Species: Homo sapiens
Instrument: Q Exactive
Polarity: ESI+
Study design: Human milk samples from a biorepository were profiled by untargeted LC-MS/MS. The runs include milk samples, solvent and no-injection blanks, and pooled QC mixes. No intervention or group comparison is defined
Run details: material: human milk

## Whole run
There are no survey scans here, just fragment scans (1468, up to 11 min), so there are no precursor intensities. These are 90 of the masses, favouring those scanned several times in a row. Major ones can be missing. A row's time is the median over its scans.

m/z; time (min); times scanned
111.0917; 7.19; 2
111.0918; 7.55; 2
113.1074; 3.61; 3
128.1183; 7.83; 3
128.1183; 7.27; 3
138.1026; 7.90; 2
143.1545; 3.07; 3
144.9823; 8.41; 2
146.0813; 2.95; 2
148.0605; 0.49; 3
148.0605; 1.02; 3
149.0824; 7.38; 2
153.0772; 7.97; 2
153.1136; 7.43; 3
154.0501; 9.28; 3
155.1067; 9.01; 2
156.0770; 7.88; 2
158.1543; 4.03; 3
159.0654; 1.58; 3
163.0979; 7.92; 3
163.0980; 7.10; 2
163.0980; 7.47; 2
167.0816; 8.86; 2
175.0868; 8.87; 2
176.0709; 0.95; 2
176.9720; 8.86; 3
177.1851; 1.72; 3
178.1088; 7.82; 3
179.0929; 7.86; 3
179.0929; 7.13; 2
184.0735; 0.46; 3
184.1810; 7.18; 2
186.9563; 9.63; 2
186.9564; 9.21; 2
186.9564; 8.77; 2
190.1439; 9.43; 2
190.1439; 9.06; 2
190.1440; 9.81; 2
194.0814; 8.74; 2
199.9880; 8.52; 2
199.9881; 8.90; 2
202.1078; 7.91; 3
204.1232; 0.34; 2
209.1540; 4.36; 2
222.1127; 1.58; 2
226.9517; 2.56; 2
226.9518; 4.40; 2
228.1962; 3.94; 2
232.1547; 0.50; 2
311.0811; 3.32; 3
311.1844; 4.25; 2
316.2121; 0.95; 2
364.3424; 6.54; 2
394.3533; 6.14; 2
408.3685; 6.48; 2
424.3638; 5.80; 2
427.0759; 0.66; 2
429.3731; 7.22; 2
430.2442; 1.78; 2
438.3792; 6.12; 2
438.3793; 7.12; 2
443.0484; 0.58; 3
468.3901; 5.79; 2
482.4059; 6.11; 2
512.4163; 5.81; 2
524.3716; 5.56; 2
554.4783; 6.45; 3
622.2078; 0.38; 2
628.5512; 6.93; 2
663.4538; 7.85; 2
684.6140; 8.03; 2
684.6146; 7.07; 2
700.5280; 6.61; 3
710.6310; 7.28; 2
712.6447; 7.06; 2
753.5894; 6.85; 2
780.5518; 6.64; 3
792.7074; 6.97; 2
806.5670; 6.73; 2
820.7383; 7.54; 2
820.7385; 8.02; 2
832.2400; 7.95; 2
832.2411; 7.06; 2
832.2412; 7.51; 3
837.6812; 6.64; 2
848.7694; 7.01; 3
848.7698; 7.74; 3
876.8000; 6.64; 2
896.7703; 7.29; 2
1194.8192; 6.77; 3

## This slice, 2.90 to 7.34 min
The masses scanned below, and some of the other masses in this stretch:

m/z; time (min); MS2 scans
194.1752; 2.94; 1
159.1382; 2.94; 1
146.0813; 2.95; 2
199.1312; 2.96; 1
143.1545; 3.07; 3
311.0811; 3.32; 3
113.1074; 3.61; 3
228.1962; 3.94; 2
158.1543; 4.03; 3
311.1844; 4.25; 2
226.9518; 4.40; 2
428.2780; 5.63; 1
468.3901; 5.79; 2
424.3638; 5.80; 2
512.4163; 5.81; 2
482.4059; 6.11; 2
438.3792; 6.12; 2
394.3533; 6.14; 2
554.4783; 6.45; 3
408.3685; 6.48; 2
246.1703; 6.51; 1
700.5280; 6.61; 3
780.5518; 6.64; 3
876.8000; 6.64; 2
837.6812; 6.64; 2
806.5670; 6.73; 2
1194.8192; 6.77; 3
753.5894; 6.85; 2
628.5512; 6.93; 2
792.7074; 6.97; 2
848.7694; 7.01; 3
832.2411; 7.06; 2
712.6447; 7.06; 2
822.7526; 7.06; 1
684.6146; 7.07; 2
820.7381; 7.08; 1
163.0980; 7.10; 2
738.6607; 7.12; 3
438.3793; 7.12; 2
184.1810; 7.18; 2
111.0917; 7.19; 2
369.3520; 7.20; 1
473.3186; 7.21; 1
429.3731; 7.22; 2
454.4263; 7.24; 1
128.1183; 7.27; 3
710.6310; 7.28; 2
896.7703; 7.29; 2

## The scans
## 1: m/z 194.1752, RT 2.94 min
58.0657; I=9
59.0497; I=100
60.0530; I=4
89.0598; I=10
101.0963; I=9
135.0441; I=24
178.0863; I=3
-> Best ion formula, uncertain: C9H24NO3+.
Peak formulas, by exact mass: 58.0657 = C3H8N+; 59.0497 = C3H7O+; 89.0598 = C4H9O2+; 101.0963 = C6H13O+

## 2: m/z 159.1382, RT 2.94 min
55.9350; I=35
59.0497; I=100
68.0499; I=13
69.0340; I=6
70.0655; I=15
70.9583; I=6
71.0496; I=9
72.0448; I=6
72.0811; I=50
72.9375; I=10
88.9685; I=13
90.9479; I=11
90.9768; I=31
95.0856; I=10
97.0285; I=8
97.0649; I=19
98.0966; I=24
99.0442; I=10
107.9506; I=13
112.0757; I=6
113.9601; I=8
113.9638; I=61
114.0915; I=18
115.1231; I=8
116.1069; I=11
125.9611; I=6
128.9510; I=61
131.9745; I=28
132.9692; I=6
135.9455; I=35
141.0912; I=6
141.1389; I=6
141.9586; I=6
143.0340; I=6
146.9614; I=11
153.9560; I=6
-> Fragments with one fitting formula: 116.1069 C6H14NO+, 115.1231 C6H15N2+, 114.0915 C6H12NO+, 98.0966 C6H12N+, 71.0496 C4H7O+.

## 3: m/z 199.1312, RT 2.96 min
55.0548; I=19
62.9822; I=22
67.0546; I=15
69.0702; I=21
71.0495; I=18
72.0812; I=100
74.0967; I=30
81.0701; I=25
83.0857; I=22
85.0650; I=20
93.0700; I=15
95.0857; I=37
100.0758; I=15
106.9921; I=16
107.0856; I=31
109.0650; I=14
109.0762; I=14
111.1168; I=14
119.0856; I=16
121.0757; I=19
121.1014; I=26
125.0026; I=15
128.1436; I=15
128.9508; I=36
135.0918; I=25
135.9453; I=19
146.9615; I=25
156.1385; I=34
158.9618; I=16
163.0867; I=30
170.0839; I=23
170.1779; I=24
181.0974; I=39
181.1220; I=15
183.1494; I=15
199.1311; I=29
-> Best ion formula, uncertain: C9H20NaO3+. Another ion of the same compound would help confirm this.

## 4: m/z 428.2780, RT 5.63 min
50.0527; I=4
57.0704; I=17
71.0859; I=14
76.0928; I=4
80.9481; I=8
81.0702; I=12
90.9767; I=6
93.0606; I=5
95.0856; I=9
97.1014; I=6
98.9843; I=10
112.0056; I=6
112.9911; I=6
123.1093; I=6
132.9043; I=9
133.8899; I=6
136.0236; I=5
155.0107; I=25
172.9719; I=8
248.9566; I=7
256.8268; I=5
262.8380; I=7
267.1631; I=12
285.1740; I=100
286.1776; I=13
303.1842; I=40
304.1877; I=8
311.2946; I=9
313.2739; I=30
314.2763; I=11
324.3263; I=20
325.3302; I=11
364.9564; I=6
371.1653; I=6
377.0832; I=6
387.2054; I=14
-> Best ion formula, uncertain: C19H43NO7P+. This scan alone may not settle the call. Much of the strong signal is not assigned to this ion.

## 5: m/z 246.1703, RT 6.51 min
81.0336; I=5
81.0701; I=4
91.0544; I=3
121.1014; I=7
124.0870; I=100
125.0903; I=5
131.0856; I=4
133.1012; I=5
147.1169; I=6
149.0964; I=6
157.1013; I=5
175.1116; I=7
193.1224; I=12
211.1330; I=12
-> The ion is C12H24NO4+.

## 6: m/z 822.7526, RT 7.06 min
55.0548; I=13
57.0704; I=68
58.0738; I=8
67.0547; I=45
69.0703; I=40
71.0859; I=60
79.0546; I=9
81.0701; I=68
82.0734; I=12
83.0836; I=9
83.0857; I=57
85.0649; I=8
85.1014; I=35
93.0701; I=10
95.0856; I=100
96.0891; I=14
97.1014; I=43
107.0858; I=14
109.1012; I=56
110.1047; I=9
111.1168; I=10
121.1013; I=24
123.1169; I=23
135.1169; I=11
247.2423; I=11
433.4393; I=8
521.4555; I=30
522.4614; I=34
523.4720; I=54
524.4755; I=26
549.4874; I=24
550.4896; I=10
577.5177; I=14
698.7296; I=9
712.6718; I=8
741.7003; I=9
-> Lipid: TG 48:1 (C51H96O6, [M+NH4]+).
Peak formulas, by exact mass: 55.0548 = C4H7+; 57.0704 = C4H9+; 67.0547 = C5H7+; 69.0703 = C5H9+; 71.0859 = C5H11+; 79.0546 = C6H7+; 81.0701 = C6H9+; 83.0857 = C6H11+; 85.0649 = C5H9O+; 85.1014 = C6H13+; 93.0701 = C7H9+; 95.0856 = C7H11+; 97.1014 = C7H13+; 107.0858 = C8H11+; 109.1012 = C8H13+; 111.1168 = C8H15+; 121.1013 = C9H13+; 123.1169 = C9H15+; 135.1169 = C10H15+; 247.2423 = C18H31+; 521.4555 = C33H61O4+; 523.4720 = C33H63O4+; 549.4874 = C35H65O4+

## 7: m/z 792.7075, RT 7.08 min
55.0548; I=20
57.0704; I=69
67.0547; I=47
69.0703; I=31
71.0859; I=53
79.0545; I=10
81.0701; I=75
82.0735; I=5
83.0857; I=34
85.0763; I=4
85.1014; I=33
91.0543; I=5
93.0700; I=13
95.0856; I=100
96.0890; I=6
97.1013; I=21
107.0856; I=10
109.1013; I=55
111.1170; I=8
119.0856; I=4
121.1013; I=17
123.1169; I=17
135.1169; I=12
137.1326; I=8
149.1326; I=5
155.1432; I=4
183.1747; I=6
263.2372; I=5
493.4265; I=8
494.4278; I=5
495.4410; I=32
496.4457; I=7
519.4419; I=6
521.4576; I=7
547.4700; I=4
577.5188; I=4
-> Best ion formula, uncertain: C49H94NO6+.
Peak formulas, by exact mass: 55.0548 = C4H7+; 57.0704 = C4H9+; 67.0547 = C5H7+; 69.0703 = C5H9+; 71.0859 = C5H11+; 79.0545 = C6H7+; 81.0701 = C6H9+; 83.0857 = C6H11+; 85.1014 = C6H13+; 91.0543 = C7H7+; 93.0700 = C7H9+; 95.0856 = C7H11+; 97.1013 = C7H13+; 107.0856 = C8H11+; 109.1013 = C8H13+; 111.1170 = C8H15+; 121.1013 = C9H13+; 123.1169 = C9H15+; 135.1169 = C10H15+; 137.1326 = C10H17+; 149.1326 = C11H17+; 155.1432 = C10H19O+; 183.1747 = C12H23O+; 263.2372 = C18H31O+; 493.4265 = C31H57O4+; 495.4410 = C31H59O4+; 519.4419 = C33H59O4+; 521.4576 = C33H61O4+; 577.5188 = C37H69O4+

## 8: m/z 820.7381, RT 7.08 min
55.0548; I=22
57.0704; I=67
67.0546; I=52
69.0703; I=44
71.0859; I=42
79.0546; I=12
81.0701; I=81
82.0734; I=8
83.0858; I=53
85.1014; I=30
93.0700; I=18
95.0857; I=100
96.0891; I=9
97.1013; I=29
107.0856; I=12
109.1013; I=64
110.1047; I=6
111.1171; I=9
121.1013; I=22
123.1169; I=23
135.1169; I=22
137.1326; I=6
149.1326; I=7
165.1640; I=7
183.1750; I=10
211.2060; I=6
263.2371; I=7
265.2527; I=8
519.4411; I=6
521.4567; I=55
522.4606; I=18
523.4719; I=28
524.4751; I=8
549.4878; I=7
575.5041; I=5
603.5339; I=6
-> Level 3: TG 48:2 | C51H94O6 | [M+NH4]+.
Peak formulas, by exact mass: 55.0548 = C4H7+; 57.0704 = C4H9+; 67.0546 = C5H7+; 69.0703 = C5H9+; 71.0859 = C5H11+; 79.0546 = C6H7+; 81.0701 = C6H9+; 83.0858 = C6H11+; 85.1014 = C6H13+; 93.0700 = C7H9+; 95.0857 = C7H11+; 97.1013 = C7H13+; 107.0856 = C8H11+; 109.1013 = C8H13+; 111.1171 = C8H15+; 121.1013 = C9H13+; 123.1169 = C9H15+; 135.1169 = C10H15+; 137.1326 = C10H17+; 149.1326 = C11H17+; 165.1640 = C12H21+; 183.1750 = C12H23O+; 211.2060 = C14H27O+; 263.2371 = C18H31O+; 265.2527 = C18H33O+; 519.4411 = C33H59O4+; 521.4567 = C33H61O4+; 523.4719 = C33H63O4+; 549.4878 = C35H65O4+; 575.5041 = C37H67O4+; 603.5339 = C39H71O4+

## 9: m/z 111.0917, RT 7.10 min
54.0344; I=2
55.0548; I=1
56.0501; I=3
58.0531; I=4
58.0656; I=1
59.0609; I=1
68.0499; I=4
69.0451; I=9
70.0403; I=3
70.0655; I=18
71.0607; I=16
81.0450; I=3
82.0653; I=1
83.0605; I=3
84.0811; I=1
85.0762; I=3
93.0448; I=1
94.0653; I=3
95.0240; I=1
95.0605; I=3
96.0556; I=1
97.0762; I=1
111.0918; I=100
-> The ion is C6H11N2+.
Peak formulas, by exact mass: 54.0344 = C3H4N+ (C3H7N lost); 56.0501 = C3H6N+ (C3H5N lost); 58.0656 = C3H8N+ (C3H3N lost); 59.0609 = C2H7N2+ (C4H4 lost); 68.0499 = C4H6N+ (C2H5N lost); 69.0451 = C3H5N2+ (C3H6 lost); 70.0655 = C4H8N+ (C2H3N lost); 71.0607 = C3H7N2+ (C3H4 lost); 81.0450 = C4H5N2+ (C2H6 lost); 82.0653 = C5H8N+ (CH3N lost); 83.0605 = C4H7N2+ (C2H4 lost); 85.0762 = C4H9N2+ (C2H2 lost); 94.0653 = C6H8N+ (NH3 lost); 95.0605 = C5H7N2+ (CH4 lost); 97.0762 = C5H9N2+ (CH2 lost); 111.0918 = precursor

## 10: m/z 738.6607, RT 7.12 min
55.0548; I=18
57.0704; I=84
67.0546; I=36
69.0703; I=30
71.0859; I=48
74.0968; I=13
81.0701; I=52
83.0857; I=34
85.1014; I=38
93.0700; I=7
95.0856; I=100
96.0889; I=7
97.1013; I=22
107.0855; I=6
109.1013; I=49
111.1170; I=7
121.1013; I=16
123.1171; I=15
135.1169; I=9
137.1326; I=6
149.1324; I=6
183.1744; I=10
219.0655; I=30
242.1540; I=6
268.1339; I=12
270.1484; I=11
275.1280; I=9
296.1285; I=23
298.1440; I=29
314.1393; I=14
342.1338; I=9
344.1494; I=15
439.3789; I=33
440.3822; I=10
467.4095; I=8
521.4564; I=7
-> The ion is C45H88NO6+. Likely class: Glycerolipids.
Peak formulas, by exact mass: 55.0548 = C4H7+; 57.0704 = C4H9+; 67.0546 = C5H7+; 69.0703 = C5H9+; 71.0859 = C5H11+; 81.0701 = C6H9+; 83.0857 = C6H11+; 85.1014 = C6H13+; 93.0700 = C7H9+; 95.0856 = C7H11+; 97.1013 = C7H13+; 107.0855 = C8H11+; 109.1013 = C8H13+; 111.1170 = C8H15+; 121.1013 = C9H13+; 123.1171 = C9H15+; 135.1169 = C10H15+; 137.1326 = C10H17+; 149.1324 = C11H17+; 183.1744 = C12H23O+; 242.1540 = C16H20NO+; 439.3789 = C27H51O4+; 467.4095 = C29H55O4+; 521.4564 = C33H61O4+

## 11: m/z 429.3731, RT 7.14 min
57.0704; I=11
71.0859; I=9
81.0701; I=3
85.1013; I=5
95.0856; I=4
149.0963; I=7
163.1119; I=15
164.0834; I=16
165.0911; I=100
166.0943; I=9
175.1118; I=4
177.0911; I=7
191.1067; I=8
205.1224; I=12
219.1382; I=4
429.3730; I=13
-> The ion is C29H49O2+. Likely class: Prenol lipids.
Peak formulas, by exact mass: 57.0704 = C4H9+; 71.0859 = C5H11+; 85.1013 = C6H13+; 95.0856 = C7H11+; 149.0963 = C10H13O+; 163.1119 = C11H15O+; 164.0834 = C10H12O2+•; 165.0911 = C10H13O2+; 175.1118 = C12H15O+; 177.0911 = C11H13O2+; 191.1067 = C12H15O2+; 205.1224 = C13H17O2+; 219.1382 = C14H19O2+; 429.3730 = precursor
Chance of each structure: 0.12 Cc1c(C)c2c(c(C)c1O)C=CC(C)(CCCC(C)CCCC(C)CCCC(C)C)O2 as [M+H]+; 0.09 Tocopherylquinone, CC1=C(C)C(=O)C(CCC(C)(O)CCCC(C)CCCC(C)CCCC(C)C)=C(C)C1=O as [M+H-H2O]+; 0.04 Cc1c(C)c2c(c(C)c1O)CCC(C)(CCCC(C)CCCC(C)CCCC(C)(C)O)O2 as [M+H-H2O]+; 0.03 13-hydroxy-alpha-tocopherol, Cc1c(C)c2c(c(C)c1O)CCC(C)(CCCC(C)CCCC(C)CCCC(C)CO)O2 as [M+H-H2O]+; 0.72 other

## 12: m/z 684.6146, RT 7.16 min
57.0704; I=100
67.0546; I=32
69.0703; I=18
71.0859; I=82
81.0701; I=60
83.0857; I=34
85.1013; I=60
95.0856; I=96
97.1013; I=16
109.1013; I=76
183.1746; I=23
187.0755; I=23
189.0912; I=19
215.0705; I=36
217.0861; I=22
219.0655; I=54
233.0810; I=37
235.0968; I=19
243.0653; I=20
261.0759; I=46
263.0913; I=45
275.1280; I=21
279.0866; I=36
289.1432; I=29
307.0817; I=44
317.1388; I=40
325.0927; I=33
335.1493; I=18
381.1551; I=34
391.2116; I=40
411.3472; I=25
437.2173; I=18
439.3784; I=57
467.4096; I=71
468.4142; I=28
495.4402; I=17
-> Lipid: TG 38:0 (C41H78O6, [M+NH4]+). Only the total of carbons and double bonds is known.
Peak formulas, by exact mass: 57.0704 = C4H9+; 67.0546 = C5H7+; 69.0703 = C5H9+; 71.0859 = C5H11+; 81.0701 = C6H9+; 83.0857 = C6H11+; 85.1013 = C6H13+; 95.0856 = C7H11+; 97.1013 = C7H13+; 109.1013 = C8H13+; 183.1746 = C12H23O+; 187.0755 = C12H11O2+; 189.0912 = C12H13O2+; 411.3472 = C25H47O4+; 439.3784 = C27H51O4+; 467.4096 = C29H55O4+; 495.4402 = C31H59O4+ (C10H23NO2 lost)

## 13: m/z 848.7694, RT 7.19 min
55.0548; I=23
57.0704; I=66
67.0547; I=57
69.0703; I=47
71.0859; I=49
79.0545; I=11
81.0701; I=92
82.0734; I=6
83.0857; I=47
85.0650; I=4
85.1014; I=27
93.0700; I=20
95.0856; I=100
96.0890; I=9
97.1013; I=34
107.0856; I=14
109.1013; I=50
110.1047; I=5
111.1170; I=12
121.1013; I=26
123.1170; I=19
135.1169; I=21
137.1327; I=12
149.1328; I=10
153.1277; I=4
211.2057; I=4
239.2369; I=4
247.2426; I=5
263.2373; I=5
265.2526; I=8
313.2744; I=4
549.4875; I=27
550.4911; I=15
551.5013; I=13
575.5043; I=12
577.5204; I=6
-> Best ion formula, uncertain: C53H102NO6+.
Peak formulas, by exact mass: 55.0548 = C4H7+; 57.0704 = C4H9+; 67.0547 = C5H7+; 69.0703 = C5H9+; 71.0859 = C5H11+; 79.0545 = C6H7+; 81.0701 = C6H9+; 83.0857 = C6H11+; 85.1014 = C6H13+; 93.0700 = C7H9+; 95.0856 = C7H11+; 97.1013 = C7H13+; 107.0856 = C8H11+; 109.1013 = C8H13+; 111.1170 = C8H15+; 121.1013 = C9H13+; 123.1170 = C9H15+; 135.1169 = C10H15+; 137.1327 = C10H17+; 149.1328 = C11H17+; 211.2057 = C14H27O+; 239.2369 = C16H31O+; 247.2426 = C18H31+; 263.2373 = C18H31O+; 265.2526 = C18H33O+; 549.4875 = C35H65O4+; 575.5043 = C37H67O4+; 577.5204 = C37H69O4+

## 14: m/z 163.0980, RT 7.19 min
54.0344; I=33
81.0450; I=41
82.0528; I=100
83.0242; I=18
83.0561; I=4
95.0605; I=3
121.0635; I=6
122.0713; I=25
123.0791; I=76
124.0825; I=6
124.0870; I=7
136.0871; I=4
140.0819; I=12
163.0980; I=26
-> The ion is C8H11N4+.
Peak formulas, by exact mass: 54.0344 = C3H4N+ (C5H7N3 lost); 81.0450 = C4H5N2+ (C4H6N2 lost); 122.0713 = C6H8N3+ (C2H3N lost); 123.0791 = C6H9N3+•; 124.0870 = C6H10N3+ (C2HN lost); 163.0980 = precursor

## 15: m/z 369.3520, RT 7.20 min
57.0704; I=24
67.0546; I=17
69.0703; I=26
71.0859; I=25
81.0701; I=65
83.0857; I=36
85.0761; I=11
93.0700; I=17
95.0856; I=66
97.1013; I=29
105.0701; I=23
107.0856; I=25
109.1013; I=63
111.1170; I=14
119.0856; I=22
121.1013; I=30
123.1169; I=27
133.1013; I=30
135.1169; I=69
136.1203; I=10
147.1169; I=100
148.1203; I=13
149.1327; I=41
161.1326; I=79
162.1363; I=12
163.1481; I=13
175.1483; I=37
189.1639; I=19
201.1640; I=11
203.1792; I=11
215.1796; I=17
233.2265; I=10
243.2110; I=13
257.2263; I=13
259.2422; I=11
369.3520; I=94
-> The ion is C27H45+. Likely class: Steroids and steroid derivatives.
Peak formulas, by exact mass: 57.0704 = C4H9+; 67.0546 = C5H7+; 69.0703 = C5H9+; 71.0859 = C5H11+; 81.0701 = C6H9+; 83.0857 = C6H11+; 93.0700 = C7H9+; 95.0856 = C7H11+; 97.1013 = C7H13+; 105.0701 = C8H9+; 107.0856 = C8H11+; 109.1013 = C8H13+; 111.1170 = C8H15+; 119.0856 = C9H11+; 121.1013 = C9H13+; 123.1169 = C9H15+; 133.1013 = C10H13+; 135.1169 = C10H15+; 147.1169 = C11H15+; 149.1327 = C11H17+; 161.1326 = C12H17+; 163.1481 = C12H19+; 175.1483 = C13H19+ (C14H26 lost); 189.1639 = C14H21+ (C13H24 lost); 201.1640 = C15H21+ (C12H24 lost); 203.1792 = C15H23+ (C12H22 lost); 215.1796 = C16H23+ (C11H22 lost); 233.2265 = C17H29+ (C10H16 lost); 243.2110 = C18H27+ (C9H18 lost); 257.2263 = C19H29+ (C8H16 lost); 259.2422 = C19H31+ (C8H14 lost); 369.3520 = precursor

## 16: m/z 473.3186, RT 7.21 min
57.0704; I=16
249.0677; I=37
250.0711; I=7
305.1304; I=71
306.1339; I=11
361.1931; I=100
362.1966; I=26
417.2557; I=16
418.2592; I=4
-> C29H46O3P+; most likely C29H45O3P as [M+H]+. No structure assigned. Likely class: Benzene and substituted derivatives.
Peak formulas, by exact mass: 57.0704 = C4H9+; 249.0677 = C13H14O3P+; 305.1304 = C17H22O3P+ (C12H24 lost); 361.1931 = C21H30O3P+ (C8H16 lost); 417.2557 = C25H38O3P+ (C4H8 lost)
Chance of each structure for C29H45O3P [M+H]+: 0.25 CC(C)(C)c1ccc(OP(C)(=O)Oc2ccc(C(C)(C)C)cc2C(C)(C)C)c(C(C)(C)C)c1; 0.14 bis(2,4-ditert-butylphenyl) methyl phosphite, COP(Oc1ccc(C(C)(C)C)cc1C(C)(C)C)Oc1ccc(C(C)(C)C)cc1C(C)(C)C; 0.11 Cc1cc(C(C)(C)C)c(OP(O)Oc2ccc(C(C)(C)C)cc2C(C)(C)C)c(C(C)(C)C)c1; 0.50 other

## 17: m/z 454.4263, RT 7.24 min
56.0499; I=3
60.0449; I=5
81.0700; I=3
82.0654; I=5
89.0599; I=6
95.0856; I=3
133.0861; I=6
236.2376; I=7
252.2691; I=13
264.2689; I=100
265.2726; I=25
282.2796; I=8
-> Fragments are those of a ceramide. Mass fits Cer 28:1;O2, C28H55NO3, as [M+H]+.
Peak formulas, by exact mass: 60.0449 = C2H6NO+; 82.0654 = C5H8N+; 236.2376 = C16H30N+; 252.2691 = C17H34N+; 264.2689 = C18H34N+ (C10H22O3 lost); 282.2796 = C18H36NO+ (C10H20O2 lost)

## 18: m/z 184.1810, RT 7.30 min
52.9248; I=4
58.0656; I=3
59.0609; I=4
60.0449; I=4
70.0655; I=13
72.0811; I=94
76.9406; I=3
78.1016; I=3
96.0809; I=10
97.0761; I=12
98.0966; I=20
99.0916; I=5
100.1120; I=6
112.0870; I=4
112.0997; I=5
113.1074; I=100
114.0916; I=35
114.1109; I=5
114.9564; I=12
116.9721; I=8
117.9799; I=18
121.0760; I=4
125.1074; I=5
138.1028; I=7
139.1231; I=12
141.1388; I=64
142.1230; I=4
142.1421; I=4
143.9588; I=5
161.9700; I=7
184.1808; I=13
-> The ion is C10H22N3+.
Peak formulas, by exact mass: 59.0609 = C2H7N2+ (C8H15N lost); 70.0655 = C4H8N+ (C6H14N2 lost); 72.0811 = C4H10N+ (C6H12N2 lost); 96.0809 = C6H10N+ (C4H12N2 lost); 97.0761 = C5H9N2+ (C5H13N lost); 98.0966 = C6H12N+ (C4H10N2 lost); 99.0916 = C5H11N2+ (C5H11N lost); 100.1120 = C6H14N+ (C4H8N2 lost); 112.0870 = C5H10N3+ (C5H12 lost); 113.1074 = C6H13N2+ (C4H9N lost); 125.1074 = C7H13N2+ (C3H9N lost); 139.1231 = C8H15N2+ (C2H7N lost); 141.1388 = C8H17N2+ (C2H5N lost); 184.1808 = precursor

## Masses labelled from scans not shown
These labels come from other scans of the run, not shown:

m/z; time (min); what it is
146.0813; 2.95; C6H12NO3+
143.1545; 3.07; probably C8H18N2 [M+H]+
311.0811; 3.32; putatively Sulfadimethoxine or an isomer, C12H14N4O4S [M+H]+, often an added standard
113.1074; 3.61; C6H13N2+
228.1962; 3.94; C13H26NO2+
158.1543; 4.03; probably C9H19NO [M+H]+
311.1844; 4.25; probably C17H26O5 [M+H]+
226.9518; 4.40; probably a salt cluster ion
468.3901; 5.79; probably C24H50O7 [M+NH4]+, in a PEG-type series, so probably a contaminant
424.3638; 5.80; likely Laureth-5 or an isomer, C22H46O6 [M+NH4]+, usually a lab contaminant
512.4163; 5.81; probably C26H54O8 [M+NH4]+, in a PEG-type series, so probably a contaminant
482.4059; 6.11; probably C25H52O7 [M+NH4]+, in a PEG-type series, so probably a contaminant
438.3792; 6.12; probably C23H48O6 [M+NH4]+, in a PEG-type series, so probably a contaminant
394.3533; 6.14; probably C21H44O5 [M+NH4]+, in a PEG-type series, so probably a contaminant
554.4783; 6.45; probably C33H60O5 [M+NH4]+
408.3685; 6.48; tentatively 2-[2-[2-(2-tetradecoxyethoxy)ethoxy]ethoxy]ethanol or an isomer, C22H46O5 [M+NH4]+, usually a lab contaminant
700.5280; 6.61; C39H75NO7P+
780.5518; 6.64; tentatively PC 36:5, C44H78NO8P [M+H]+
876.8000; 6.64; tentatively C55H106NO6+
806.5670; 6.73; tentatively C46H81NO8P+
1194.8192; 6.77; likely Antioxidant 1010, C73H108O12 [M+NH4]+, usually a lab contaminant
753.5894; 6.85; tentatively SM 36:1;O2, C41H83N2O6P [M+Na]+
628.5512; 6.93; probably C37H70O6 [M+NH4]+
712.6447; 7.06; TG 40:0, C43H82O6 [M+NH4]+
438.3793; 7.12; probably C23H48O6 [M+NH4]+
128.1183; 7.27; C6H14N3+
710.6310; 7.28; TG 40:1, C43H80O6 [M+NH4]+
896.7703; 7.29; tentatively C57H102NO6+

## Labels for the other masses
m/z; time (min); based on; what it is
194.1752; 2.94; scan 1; tentatively C9H24NO3+
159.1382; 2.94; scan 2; unassigned
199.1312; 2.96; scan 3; tentatively C9H20NaO3+
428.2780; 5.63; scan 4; tentatively C19H43NO7P+ (the spectrum may be mixed)
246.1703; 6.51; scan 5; probably C12H24NO4+
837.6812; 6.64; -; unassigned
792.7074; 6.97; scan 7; tentatively C49H94NO6+
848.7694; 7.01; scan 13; tentatively C53H102NO6+
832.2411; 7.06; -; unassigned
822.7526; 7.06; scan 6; TG 48:1, C51H96O6 [M+NH4]+
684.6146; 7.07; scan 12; TG 38:0, C41H78O6 [M+NH4]+
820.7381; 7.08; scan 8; TG 48:2, C51H94O6 [M+NH4]+
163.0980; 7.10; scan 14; C8H11N4+
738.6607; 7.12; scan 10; C45H88NO6+
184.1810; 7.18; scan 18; C10H22N3+
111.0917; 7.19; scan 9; C6H11N2+
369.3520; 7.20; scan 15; C27H45+
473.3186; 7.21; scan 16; probably C29H45O3P [M+H]+
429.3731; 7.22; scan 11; C29H49O2+
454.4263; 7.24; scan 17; Cer 28:1;O2, C28H55NO3 [M+H]+